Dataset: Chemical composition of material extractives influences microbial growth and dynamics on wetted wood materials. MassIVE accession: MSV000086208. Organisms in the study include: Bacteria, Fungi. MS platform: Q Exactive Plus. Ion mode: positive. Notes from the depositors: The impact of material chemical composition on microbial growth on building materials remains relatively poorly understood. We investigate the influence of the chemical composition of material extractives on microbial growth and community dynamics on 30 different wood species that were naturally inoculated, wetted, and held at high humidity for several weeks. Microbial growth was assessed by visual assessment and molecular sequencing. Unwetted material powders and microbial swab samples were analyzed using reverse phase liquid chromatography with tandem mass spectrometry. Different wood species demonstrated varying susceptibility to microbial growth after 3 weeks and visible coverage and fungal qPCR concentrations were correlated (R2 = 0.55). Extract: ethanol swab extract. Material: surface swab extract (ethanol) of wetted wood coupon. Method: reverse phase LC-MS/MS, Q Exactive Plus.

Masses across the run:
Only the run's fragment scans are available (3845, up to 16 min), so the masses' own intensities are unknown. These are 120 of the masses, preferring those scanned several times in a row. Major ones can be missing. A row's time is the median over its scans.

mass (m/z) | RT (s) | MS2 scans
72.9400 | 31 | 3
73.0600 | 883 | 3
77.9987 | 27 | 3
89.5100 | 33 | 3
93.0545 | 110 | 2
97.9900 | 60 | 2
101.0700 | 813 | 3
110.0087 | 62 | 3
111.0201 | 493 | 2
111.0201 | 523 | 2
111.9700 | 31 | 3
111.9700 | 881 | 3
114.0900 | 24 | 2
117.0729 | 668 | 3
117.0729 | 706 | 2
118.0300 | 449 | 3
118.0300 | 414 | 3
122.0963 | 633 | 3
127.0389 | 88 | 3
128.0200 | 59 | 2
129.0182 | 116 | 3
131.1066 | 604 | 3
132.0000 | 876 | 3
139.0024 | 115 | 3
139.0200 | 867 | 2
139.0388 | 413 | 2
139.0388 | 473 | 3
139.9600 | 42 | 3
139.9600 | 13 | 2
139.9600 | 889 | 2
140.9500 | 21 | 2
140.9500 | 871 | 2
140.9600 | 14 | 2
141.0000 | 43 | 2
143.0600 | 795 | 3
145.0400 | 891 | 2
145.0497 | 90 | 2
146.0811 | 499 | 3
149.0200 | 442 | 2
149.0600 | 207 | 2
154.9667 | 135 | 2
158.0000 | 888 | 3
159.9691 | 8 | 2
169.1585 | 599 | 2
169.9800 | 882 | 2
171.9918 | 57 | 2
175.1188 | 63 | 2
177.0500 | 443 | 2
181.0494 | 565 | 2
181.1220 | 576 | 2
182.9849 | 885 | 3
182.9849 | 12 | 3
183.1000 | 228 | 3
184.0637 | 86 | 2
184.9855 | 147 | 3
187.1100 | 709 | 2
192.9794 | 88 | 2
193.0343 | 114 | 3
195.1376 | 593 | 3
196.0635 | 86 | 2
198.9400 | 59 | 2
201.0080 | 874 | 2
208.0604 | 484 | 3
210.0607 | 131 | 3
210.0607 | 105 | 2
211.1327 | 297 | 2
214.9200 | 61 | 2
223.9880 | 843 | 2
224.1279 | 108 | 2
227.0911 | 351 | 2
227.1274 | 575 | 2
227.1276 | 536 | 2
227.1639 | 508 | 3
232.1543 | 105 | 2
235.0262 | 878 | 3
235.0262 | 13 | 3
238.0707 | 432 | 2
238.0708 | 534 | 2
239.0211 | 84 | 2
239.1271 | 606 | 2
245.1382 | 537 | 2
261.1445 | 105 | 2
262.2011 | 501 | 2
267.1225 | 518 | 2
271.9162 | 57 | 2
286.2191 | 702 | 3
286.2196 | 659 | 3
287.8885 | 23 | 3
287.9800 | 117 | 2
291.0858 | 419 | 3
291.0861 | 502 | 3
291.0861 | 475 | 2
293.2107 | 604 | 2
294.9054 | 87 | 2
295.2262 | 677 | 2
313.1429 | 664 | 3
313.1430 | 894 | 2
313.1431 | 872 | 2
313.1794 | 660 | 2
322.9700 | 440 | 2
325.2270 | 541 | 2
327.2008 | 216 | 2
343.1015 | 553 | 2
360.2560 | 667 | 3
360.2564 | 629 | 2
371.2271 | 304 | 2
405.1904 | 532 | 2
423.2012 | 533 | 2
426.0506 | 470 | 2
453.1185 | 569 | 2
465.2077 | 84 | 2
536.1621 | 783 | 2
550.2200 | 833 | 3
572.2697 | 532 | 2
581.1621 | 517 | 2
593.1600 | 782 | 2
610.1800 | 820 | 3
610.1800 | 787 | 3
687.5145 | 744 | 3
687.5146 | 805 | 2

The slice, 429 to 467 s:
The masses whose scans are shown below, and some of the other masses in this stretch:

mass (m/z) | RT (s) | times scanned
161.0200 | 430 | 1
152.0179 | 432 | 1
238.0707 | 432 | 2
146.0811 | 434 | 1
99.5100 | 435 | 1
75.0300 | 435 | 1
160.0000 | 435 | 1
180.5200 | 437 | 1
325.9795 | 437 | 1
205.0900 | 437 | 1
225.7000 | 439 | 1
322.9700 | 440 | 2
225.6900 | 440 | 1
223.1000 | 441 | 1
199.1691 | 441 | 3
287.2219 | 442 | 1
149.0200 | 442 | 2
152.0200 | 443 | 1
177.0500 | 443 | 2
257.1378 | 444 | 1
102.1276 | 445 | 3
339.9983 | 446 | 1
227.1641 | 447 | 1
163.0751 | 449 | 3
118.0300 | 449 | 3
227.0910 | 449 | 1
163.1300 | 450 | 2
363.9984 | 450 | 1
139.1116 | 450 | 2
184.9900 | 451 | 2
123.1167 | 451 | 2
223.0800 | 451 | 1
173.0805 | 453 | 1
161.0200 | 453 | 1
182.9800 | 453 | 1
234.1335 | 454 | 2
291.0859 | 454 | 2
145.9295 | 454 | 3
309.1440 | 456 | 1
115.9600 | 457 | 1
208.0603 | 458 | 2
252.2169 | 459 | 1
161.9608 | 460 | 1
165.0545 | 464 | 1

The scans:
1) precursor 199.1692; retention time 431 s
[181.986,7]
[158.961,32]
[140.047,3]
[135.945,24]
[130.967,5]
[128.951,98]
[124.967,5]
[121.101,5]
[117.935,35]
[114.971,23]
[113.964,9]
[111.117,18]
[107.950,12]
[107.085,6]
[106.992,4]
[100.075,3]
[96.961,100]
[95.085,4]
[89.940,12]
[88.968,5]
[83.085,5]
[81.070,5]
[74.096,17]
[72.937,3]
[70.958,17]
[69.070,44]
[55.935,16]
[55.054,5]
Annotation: Ion formula probably C12H23O2+. Some main peaks are unassigned, so the spectrum may be mixed.

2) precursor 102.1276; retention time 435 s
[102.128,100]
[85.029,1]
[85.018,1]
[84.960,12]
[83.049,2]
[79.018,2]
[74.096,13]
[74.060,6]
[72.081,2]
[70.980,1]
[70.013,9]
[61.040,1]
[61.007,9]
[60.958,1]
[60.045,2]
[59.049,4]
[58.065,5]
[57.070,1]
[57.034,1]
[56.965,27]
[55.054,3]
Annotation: Composition C6H16N+; not identified further.

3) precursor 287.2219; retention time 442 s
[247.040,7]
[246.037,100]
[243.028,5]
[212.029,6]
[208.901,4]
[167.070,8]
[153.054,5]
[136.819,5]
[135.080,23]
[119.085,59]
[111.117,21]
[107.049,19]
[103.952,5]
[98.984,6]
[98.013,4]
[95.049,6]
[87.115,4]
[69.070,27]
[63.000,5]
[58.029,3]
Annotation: Composition C16H31O4+; not identified further. Class: Carboxylic acids and derivatives. This scan alone may not settle the call.
Assigned peaks: 69.070 C5H9+ | 87.115 C6H15+ | 95.049 C6H7O+ | 107.049 C7H7O+ | 111.117 C8H15+ loss of C8H16O4 | 119.085 C9H11+ | 135.080 C9H11O+

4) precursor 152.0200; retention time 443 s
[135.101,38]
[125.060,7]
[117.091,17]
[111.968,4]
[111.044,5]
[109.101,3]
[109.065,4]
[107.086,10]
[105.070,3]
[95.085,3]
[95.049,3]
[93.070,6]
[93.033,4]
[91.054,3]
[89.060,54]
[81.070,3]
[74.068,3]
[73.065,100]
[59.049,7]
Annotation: Unknown.

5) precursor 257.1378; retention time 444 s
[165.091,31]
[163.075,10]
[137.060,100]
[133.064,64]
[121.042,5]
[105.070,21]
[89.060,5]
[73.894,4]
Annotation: Tentatively 2-[4-(3-Hydroxypropyl)-2-methoxyphenoxy]-1,3-propanediol, COc1cc(CCCO)ccc1OC(CO)CO (C13H20O5, [M+H]+). Class: Phenol ethers.
Assigned peaks: 89.060 C4H9O2+ loss of C9H12O3 | 105.070 C8H9+ loss of C5H12O5 | 133.064 C9H9O+ | 137.060 C8H9O2+ loss of C5H12O3 | 163.075 C10H11O2+ | 165.091 C10H13O2+ loss of C3H8O3
Ranked candidates for C13H20O5 [M+H]+: 2-[4-(3-Hydroxypropyl)-2-methoxyphenoxy]-1,3-propanediol, COc1cc(CCCO)ccc1OC(CO)CO: 0.65 | something else: 0.35

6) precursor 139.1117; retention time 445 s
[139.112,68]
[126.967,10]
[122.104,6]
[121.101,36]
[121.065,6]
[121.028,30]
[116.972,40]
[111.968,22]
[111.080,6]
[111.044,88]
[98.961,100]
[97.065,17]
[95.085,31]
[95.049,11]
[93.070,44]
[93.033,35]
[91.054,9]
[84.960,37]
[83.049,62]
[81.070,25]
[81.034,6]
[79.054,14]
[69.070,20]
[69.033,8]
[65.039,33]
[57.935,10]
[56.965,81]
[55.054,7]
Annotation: Composition C9H15O+; not identified further.

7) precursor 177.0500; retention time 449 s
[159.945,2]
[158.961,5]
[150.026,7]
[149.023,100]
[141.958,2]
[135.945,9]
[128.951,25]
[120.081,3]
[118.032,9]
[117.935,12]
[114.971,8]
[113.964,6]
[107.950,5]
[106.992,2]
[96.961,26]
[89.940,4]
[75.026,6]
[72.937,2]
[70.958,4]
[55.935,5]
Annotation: Ion formula probably C8H10NaO3+. This ion alone may not settle the call. Some main peaks are unassigned, so the spectrum may be mixed.

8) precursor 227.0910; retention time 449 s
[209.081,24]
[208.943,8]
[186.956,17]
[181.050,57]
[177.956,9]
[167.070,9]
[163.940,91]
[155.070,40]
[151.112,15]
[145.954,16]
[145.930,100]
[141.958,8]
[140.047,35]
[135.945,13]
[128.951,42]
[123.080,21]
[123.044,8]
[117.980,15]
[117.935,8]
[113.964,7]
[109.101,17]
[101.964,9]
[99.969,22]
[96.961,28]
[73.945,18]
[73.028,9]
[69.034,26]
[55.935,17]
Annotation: Ion C11H15O5+, likely [M+H]+ of C11H14O5; structure open. Some main peaks are unassigned, so the spectrum may be mixed.

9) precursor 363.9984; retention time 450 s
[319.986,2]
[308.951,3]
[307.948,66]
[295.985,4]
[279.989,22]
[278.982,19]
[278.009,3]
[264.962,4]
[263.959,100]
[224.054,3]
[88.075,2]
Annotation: Reads as inorganic or metal-containing ion.

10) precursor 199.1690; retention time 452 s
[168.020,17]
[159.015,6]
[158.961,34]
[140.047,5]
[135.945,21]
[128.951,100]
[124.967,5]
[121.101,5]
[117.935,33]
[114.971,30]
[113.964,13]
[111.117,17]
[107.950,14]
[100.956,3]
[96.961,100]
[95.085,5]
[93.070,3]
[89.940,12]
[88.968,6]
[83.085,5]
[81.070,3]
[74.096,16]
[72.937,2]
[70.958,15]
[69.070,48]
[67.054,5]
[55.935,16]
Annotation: Ion formula probably C12H23O2+. Some main peaks are unassigned, so the spectrum may be mixed.

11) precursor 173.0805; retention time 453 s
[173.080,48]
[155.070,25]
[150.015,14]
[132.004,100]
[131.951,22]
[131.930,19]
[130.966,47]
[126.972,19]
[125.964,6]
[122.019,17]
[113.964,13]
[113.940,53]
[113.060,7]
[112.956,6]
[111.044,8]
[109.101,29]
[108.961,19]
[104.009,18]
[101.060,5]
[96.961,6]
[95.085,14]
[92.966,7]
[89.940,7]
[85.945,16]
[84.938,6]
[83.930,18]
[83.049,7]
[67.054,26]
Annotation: Ion formula probably C8H13O4+. This ion alone may not settle the call. Some main peaks are unassigned, so the spectrum may be mixed.

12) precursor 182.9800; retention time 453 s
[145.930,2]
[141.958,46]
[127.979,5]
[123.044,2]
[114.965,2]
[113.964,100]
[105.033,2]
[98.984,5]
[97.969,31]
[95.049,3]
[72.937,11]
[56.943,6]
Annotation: Reads as inorganic or metal-containing ion.

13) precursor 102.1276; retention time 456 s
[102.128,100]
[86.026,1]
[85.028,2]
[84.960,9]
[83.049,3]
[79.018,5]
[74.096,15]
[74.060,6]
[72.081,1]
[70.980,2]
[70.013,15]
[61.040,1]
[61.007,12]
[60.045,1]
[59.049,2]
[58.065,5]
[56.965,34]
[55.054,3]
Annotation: Composition C6H16N+; not identified further.

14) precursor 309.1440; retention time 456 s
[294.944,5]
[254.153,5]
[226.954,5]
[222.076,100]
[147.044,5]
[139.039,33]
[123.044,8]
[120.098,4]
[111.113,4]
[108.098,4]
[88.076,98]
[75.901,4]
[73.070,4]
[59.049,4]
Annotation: Ion formula probably C15H21N2O5+.
Assigned peaks: 88.076 C4H10NO+ | 123.044 C7H7O2+ loss of C8H14N2O3 | 139.039 C7H7O3+ loss of C8H14N2O2 | 147.044 C9H7O2+ loss of C6H14N2O3 | 222.076 C11H12NO4+ loss of C4H9NO

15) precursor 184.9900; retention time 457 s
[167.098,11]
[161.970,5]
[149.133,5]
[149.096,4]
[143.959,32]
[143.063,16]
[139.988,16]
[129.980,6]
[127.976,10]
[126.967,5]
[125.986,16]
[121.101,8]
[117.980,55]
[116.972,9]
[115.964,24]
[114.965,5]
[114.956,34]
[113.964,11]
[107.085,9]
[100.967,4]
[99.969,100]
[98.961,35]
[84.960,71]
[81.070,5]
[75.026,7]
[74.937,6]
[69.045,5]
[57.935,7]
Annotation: Reads as inorganic or metal-containing ion.

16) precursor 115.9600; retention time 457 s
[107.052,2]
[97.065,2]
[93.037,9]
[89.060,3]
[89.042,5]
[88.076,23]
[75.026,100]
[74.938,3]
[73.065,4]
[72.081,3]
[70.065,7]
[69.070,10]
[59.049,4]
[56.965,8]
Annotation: Unknown.

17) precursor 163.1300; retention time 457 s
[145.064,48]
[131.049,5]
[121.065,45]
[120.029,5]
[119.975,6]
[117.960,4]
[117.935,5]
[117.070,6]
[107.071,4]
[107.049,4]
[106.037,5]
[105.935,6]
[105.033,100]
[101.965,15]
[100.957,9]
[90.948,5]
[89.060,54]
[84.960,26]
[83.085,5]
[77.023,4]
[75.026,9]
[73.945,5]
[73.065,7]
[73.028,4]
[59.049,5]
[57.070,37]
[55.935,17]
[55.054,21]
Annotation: Fragments with one fitting formula: 89.060 C4H9O2+.

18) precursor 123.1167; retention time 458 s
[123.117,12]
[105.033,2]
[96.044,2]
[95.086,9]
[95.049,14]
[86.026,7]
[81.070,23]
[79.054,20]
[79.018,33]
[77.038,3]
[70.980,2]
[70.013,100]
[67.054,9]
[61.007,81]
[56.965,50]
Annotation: Ion formula probably C9H15+. This spectrum alone may not be enough to confirm it. Some main peaks are unassigned, so the spectrum may be mixed.

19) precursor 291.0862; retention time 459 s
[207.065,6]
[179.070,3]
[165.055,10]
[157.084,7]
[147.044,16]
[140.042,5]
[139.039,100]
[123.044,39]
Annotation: [M+H]+ of epicatechin (C15H14O6); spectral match. Oc1cc(O)c2c(c1)OC(c1ccc(O)c(O)c1)C(O)C2 Could also be 3`,4,4`,5,7-Pentahydroxyflavan (Oc1cc(O)c2c(c1)OC(c1ccc(O)c(O)c1)CC2O). (Phenylpropanoids and polyketides / Flavonoids).
Assigned peaks: 123.044 C7H7O2+ loss of C8H8O4 | 139.039 C7H7O3+ loss of C8H8O3 | 147.044 C9H7O2+ loss of C6H8O4 | 165.055 C9H9O3+ loss of C6H6O3 | 179.070 C10H11O3+ loss of C5H4O3 | 207.065 C11H11O4+ loss of C4H4O2

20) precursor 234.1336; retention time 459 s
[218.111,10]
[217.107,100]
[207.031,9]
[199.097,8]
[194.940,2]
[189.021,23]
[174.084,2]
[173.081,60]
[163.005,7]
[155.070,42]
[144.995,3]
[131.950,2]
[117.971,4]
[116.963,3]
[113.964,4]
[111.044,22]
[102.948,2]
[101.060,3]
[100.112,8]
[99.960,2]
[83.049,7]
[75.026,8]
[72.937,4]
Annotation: Composition C10H20NO5+; not identified further.
Assigned peaks: 83.049 C5H7O+ loss of C5H13NO4 | 111.044 C6H7O2+ | 155.070 C8H11O3+ | 173.081 C8H13O4+ loss of C2H7NO | 199.097 C10H15O4+ loss of H2O + NH3 | 217.107 C10H17O5+ loss of NH3

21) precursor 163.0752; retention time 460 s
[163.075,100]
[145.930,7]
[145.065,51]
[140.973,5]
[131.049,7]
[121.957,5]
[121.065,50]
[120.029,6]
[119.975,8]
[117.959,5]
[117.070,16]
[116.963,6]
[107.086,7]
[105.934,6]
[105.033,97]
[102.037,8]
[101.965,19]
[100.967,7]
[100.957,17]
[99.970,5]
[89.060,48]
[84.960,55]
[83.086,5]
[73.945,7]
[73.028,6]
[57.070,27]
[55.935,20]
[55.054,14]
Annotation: Ion C10H11O2+, likely [M+H]+ of C10H10O2; structure open.
Assigned peaks: 55.054 C4H7+ loss of C6H4O2 | 73.028 C3H5O2+ loss of C7H6 | 105.033 C7H5O+ loss of C3H6O | 107.086 C8H11+ loss of C2O2 | 117.070 C9H9+ loss of CH2O2 | 121.065 C8H9O+ loss of C2H2O | 131.049 C9H7O+ loss of CH4O | 145.065 C10H9O+ loss of H2O | 163.075 precursor
Ranked candidates for C10H10O2 [M+H]+: Benzoylacetone, CC(=O)CC(=O)c1ccccc1: 0.17 | something else: 0.83

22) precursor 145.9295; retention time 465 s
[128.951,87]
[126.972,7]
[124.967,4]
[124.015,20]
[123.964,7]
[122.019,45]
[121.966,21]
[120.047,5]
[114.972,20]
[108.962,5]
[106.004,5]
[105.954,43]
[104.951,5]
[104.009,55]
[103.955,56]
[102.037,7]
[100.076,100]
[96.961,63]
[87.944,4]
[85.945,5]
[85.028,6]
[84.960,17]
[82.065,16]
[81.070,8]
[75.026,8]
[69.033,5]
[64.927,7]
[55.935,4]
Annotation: Reads as iron adduct ion (FeC2H2O4+).

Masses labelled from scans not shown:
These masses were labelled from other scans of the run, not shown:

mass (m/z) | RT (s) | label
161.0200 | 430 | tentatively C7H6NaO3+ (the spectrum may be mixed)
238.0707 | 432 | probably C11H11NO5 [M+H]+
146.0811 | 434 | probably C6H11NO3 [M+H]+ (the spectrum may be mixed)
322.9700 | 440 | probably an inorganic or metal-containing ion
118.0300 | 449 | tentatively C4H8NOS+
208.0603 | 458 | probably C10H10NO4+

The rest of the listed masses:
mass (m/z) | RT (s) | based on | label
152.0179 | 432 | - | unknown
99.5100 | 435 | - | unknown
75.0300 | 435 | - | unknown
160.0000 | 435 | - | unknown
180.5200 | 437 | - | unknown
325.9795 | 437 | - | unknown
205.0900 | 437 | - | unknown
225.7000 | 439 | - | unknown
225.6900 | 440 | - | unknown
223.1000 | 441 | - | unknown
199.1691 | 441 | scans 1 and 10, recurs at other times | tentatively C12H23O2+ (the spectrum may be mixed) (perhaps background, or a peak's tail)
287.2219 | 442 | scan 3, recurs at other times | probably C16H31O4+ (perhaps background, or a peak's tail)
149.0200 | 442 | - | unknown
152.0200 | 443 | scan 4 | unknown
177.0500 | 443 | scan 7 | tentatively C8H10NaO3+ (the spectrum may be mixed)
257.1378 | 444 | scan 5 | tentatively 2-[4-(3-Hydroxypropyl)-2-methoxyphenoxy]-1,3-propanediol, C13H20O5 [M+H]+
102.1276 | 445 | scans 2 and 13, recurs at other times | probably C6H16N+ (perhaps background, or a peak's tail)
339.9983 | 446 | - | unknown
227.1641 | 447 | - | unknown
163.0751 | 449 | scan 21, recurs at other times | probably C10H10O2 [M+H]+ (perhaps background, or a peak's tail)
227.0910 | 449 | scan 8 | probably C11H14O5 [M+H]+ (the spectrum may be mixed)
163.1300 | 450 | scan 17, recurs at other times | unknown (perhaps background, or a peak's tail)
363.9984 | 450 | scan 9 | probably an inorganic or metal-containing ion
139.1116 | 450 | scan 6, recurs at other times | probably C9H15O+ (perhaps background, or a peak's tail)
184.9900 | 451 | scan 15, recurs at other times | probably an inorganic or metal-containing ion (perhaps background, or a peak's tail)
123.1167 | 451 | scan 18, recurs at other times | tentatively C9H15+ (the spectrum may be mixed) (perhaps background, or a peak's tail)
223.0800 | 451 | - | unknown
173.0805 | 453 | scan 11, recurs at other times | tentatively C8H13O4+ (the spectrum may be mixed) (perhaps background, or a peak's tail)
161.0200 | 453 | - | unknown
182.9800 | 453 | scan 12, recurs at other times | probably an inorganic or metal-containing ion (perhaps background, or a peak's tail)
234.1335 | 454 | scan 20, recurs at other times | C10H20NO5+ (perhaps background, or a peak's tail)
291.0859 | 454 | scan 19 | putatively epicatechin or an isomer, C15H14O6 [M+H]+
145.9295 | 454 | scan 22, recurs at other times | probably an iron adduct ion (perhaps background, or a peak's tail)
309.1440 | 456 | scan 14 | tentatively C15H21N2O5+
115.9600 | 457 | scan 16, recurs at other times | unknown (perhaps background, or a peak's tail)
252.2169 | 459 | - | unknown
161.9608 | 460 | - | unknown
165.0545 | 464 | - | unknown